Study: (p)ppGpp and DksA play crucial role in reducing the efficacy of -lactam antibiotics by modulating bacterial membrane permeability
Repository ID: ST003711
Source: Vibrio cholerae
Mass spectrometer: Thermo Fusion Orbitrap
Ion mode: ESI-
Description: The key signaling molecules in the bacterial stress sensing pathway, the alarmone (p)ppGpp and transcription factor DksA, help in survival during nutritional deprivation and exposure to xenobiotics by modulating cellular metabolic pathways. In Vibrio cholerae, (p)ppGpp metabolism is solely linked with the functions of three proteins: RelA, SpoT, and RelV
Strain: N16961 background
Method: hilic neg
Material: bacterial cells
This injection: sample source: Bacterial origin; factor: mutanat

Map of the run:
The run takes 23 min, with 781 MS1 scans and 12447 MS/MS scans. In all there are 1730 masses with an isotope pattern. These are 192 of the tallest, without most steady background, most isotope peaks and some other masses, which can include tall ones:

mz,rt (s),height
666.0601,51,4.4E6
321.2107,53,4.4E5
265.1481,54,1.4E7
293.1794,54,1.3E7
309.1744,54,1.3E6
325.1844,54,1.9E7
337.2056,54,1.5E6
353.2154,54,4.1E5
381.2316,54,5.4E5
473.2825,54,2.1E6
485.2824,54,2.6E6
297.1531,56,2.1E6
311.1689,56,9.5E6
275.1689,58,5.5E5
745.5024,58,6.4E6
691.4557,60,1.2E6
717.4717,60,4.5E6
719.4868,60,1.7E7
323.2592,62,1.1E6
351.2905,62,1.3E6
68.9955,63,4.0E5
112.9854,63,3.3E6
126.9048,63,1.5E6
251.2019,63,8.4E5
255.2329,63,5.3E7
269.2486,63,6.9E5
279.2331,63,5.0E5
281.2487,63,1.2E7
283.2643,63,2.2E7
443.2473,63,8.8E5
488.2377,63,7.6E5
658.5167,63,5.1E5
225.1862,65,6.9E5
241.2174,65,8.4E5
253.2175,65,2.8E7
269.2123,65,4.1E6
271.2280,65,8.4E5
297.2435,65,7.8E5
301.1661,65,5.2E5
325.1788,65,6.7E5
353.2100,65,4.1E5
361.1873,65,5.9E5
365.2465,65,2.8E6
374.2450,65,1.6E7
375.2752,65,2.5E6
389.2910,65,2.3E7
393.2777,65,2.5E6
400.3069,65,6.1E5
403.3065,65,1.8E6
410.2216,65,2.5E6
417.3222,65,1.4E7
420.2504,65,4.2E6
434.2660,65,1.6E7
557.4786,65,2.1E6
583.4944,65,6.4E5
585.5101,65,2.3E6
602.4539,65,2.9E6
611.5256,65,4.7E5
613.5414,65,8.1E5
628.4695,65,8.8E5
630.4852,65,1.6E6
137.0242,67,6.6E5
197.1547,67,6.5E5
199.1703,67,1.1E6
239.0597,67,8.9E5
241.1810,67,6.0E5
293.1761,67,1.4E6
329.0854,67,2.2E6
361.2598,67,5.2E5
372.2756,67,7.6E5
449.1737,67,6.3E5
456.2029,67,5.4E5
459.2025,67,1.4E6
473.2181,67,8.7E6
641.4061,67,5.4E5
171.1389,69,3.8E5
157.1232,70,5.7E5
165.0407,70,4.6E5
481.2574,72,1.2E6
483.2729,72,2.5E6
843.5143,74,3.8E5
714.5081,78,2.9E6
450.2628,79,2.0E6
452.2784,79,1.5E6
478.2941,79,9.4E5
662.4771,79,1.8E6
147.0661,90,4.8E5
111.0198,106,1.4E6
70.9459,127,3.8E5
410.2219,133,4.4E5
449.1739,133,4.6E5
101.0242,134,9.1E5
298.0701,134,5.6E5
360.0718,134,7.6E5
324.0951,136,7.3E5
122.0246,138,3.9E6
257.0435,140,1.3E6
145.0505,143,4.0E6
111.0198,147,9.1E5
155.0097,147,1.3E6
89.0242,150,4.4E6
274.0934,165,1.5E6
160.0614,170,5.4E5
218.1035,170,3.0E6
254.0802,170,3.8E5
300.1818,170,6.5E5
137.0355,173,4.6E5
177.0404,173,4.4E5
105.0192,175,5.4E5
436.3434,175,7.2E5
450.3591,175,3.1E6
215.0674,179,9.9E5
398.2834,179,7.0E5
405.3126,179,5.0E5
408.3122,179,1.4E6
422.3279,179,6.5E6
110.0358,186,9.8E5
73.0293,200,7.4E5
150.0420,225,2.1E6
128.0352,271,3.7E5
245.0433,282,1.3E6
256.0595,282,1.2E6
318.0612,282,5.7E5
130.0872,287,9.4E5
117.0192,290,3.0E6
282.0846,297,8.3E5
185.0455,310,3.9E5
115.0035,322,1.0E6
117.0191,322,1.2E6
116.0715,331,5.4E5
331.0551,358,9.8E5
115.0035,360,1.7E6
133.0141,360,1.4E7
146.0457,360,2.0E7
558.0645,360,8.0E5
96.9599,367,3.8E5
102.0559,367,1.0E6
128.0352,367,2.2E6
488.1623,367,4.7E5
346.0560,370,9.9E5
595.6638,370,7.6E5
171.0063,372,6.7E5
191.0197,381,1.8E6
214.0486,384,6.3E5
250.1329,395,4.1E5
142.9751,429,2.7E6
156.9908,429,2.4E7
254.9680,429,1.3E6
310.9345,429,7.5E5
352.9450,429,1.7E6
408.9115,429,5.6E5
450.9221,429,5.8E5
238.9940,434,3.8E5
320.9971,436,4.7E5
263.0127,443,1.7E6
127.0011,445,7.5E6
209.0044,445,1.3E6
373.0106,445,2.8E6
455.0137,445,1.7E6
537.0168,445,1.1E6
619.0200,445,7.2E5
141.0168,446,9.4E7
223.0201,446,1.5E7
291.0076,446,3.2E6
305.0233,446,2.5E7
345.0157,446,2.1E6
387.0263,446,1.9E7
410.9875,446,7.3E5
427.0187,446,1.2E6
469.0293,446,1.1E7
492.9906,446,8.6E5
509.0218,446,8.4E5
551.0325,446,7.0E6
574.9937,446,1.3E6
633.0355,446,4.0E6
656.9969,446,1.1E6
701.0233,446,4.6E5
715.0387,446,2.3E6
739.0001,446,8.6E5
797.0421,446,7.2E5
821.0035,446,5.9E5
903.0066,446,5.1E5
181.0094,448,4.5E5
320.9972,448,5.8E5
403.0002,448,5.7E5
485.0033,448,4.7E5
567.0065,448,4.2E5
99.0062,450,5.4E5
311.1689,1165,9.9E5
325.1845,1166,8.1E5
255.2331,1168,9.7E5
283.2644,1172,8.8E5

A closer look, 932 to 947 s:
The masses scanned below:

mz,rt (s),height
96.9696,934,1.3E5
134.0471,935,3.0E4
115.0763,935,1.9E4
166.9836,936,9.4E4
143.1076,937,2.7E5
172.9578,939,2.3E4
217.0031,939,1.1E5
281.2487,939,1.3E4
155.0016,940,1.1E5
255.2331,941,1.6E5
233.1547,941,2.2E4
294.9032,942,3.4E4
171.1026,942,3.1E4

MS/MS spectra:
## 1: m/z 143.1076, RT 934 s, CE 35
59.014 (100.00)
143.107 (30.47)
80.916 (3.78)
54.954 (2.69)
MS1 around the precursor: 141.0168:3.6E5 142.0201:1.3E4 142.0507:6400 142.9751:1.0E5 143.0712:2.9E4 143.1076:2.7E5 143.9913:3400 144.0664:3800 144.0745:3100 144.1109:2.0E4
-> Ion C8H15O2-, likely [M-H]- of C8H16O2; structure open. Estimated probability 0.74.
Structure candidates for C8H16O2 [M-H]-, most likely first:
Hexyl acetate, CCCCCCOC(C)=O, p=0.25
none of these, p=0.75
Annotated peaks:
59.014 C2H3O2-
143.107 C8H15O2- (precursor)

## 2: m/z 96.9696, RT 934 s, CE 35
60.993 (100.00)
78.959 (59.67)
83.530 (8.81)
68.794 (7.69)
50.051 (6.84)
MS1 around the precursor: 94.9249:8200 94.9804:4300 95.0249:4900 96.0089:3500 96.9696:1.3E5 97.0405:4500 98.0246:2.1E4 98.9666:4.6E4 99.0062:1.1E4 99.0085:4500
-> Ion CH2ClO3-, likely [M-H]- of CH3ClO3; structure open. This scan alone may not settle the call. Estimated probability 0.79.
Structure candidates, most likely first:
chloromethanetriol, OC(O)(O)Cl as [M-H]-, p=0.23
Carbonic acid, O=C(O)O as [M+Cl]-, p=0.06
none of these, p=0.71
Annotated peaks:
60.993 CHO3-
78.959 CClO2-

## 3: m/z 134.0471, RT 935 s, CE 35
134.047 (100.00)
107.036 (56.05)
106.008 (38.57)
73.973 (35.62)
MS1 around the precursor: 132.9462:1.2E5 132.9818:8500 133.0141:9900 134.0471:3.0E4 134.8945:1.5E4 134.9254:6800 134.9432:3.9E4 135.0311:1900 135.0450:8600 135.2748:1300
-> The ion is C5H4N5-. This scan alone may not settle the call.

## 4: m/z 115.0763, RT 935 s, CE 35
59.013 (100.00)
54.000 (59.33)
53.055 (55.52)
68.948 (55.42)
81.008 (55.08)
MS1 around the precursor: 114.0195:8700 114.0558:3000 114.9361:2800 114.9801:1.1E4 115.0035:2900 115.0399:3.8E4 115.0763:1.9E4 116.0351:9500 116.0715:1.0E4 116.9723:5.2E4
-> The ion is C6H11O2-. This scan alone may not settle the call. Some main peaks are unassigned, so the spectrum may be mixed. The spectrum may be mixed.

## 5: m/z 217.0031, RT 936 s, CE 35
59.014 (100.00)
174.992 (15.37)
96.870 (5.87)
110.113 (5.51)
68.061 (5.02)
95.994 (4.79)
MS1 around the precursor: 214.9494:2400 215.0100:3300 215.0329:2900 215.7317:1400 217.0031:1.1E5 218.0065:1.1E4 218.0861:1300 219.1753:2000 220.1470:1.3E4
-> Neutral losses: C2H2O to 174.992.

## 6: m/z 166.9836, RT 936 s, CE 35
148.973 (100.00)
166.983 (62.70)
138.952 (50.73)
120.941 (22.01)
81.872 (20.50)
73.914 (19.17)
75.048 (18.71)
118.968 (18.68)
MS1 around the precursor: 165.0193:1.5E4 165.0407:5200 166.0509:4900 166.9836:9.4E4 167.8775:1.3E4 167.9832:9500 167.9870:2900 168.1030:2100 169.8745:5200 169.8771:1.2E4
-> Reads as inorganic or metal-containing ion. This scan alone may not settle the call. Estimated probability 0.78.

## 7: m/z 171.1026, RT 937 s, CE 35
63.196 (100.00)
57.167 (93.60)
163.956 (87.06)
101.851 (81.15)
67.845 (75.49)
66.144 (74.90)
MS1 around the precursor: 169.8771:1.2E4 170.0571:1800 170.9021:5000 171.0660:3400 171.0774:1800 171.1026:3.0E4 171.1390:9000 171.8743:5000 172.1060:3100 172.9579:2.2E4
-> Best ion formula, uncertain: C9H15O3-. This scan alone may not settle the call. Some main peaks are unassigned, so the spectrum may be mixed.

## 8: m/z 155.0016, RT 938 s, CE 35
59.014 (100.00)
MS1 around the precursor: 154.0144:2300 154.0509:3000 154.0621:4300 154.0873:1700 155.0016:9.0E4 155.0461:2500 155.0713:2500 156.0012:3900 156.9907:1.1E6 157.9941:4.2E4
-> Best ion formula, uncertain: C3H7O5S-. The call may need more than this one scan. Estimated probability 0.79.
Structure candidates for C3H8O5S [M-H]-, most likely first:
LLQ, O=S(=O)(O)CC(O)CO, p=0.45
2,2-dihydroxypropane-1-sulfonic acid, CC(O)(O)CS(=O)(=O)O, p=0.03
none of these, p=0.52
Annotated peaks:
59.014 C2H3O2-

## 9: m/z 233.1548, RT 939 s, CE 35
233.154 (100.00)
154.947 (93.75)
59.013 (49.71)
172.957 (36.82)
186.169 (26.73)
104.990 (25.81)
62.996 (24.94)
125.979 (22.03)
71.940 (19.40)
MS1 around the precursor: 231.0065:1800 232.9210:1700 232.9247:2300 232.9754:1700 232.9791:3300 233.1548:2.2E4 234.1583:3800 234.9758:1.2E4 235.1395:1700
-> Best ion formula, uncertain: C15H21O2-. This scan alone may not settle the call. Some main peaks are unassigned, so the spectrum may be mixed.

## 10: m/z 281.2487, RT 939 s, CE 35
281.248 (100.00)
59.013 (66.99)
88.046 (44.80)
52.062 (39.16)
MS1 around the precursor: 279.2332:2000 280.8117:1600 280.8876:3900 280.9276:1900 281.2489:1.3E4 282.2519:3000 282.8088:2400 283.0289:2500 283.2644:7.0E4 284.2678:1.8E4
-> Best ion formula, uncertain: C18H33O2-.

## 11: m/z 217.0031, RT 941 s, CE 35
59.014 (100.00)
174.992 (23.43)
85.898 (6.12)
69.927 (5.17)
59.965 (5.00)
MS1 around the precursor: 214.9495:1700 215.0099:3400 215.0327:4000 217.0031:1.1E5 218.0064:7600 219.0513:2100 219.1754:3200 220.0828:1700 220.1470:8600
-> Neutral losses: C2H2O to 174.992.

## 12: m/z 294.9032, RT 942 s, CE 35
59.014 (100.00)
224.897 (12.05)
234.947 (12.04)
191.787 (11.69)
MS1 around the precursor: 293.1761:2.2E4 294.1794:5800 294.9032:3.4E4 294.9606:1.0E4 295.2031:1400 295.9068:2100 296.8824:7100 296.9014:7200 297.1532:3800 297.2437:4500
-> Reads as salt cluster ion (C4H6O8ClK2-). This scan alone may not settle the call. Estimated probability 0.93.

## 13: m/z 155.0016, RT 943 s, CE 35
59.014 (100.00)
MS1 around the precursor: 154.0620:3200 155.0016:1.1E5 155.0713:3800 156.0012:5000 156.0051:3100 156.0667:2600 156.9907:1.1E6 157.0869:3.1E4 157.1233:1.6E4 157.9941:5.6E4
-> Best ion formula, uncertain: C3H7O5S-. The call may need more than this one scan. Estimated probability 0.79.
Structure candidates for C3H8O5S [M-H]-, most likely first:
LLQ, O=S(=O)(O)CC(O)CO, p=0.45
2,2-dihydroxypropane-1-sulfonic acid, CC(O)(O)CS(=O)(=O)O, p=0.03
none of these, p=0.52
Annotated peaks:
59.014 C2H3O2-

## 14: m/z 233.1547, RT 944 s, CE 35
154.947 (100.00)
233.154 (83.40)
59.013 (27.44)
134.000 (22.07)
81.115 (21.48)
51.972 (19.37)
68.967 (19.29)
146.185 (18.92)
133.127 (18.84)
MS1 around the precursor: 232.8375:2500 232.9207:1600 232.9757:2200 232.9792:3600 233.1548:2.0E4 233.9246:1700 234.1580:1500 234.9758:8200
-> Best ion formula, uncertain: C15H21O2-. This scan alone may not settle the call. Some main peaks are unassigned, so the spectrum may be mixed.

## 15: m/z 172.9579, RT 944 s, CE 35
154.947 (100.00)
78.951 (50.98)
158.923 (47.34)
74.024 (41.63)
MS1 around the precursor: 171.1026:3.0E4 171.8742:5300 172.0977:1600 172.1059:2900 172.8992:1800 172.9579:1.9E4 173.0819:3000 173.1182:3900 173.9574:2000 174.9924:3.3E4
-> Reads as inorganic or metal-containing ion. Estimated probability 0.65.

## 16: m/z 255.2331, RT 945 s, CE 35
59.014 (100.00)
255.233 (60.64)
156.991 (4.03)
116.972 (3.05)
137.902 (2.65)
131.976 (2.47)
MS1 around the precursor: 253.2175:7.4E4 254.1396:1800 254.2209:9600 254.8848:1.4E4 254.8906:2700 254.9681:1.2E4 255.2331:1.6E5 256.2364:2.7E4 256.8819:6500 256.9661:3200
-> Ion C16H31O2-, likely [M-H]- of C16H32O2; structure open. Estimated probability 0.79.
Structure candidates for C16H32O2 [M-H]-, most likely first:
Palmitic acid, CCCCCCCCCCCCCCCC(=O)O, p=0.35
Tetradecyl acetate, CCCCCCCCCCCCCCOC(C)=O, p=0.11
none of these, p=0.54
Annotated peaks:
59.014 C2H3O2-
255.233 C16H31O2- (precursor)

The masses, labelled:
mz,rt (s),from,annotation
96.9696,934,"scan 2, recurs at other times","probably CH3ClO3 [M-H]- (perhaps background, or a peak's tail)"
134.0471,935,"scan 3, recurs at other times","probably C5H4N5- (perhaps background, or a peak's tail)"
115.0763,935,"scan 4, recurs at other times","probably C6H11O2- (the spectrum may be mixed) (perhaps background, or a peak's tail)"
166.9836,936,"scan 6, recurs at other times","probably an inorganic or metal-containing ion (perhaps background, or a peak's tail)"
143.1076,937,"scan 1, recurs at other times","probably C8H16O2 [M-H]- (perhaps background, or a peak's tail)"
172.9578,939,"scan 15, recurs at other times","probably an inorganic or metal-containing ion (perhaps background, or a peak's tail)"
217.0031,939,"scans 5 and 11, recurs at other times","unknown (perhaps background, or a peak's tail)"
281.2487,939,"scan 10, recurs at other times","tentatively C18H33O2- (perhaps background, or a peak's tail)"
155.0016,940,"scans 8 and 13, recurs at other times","tentatively C3H7O5S- (perhaps background, or a peak's tail)"
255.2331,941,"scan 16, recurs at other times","probably C16H32O2 [M-H]- (perhaps background, or a peak's tail)"
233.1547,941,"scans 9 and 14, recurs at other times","tentatively C15H21O2- (the spectrum may be mixed) (perhaps background, or a peak's tail)"
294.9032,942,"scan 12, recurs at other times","probably a salt cluster ion (perhaps background, or a peak's tail)"
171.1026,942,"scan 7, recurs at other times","tentatively C9H15O3- (the spectrum may be mixed) (perhaps background, or a peak's tail)"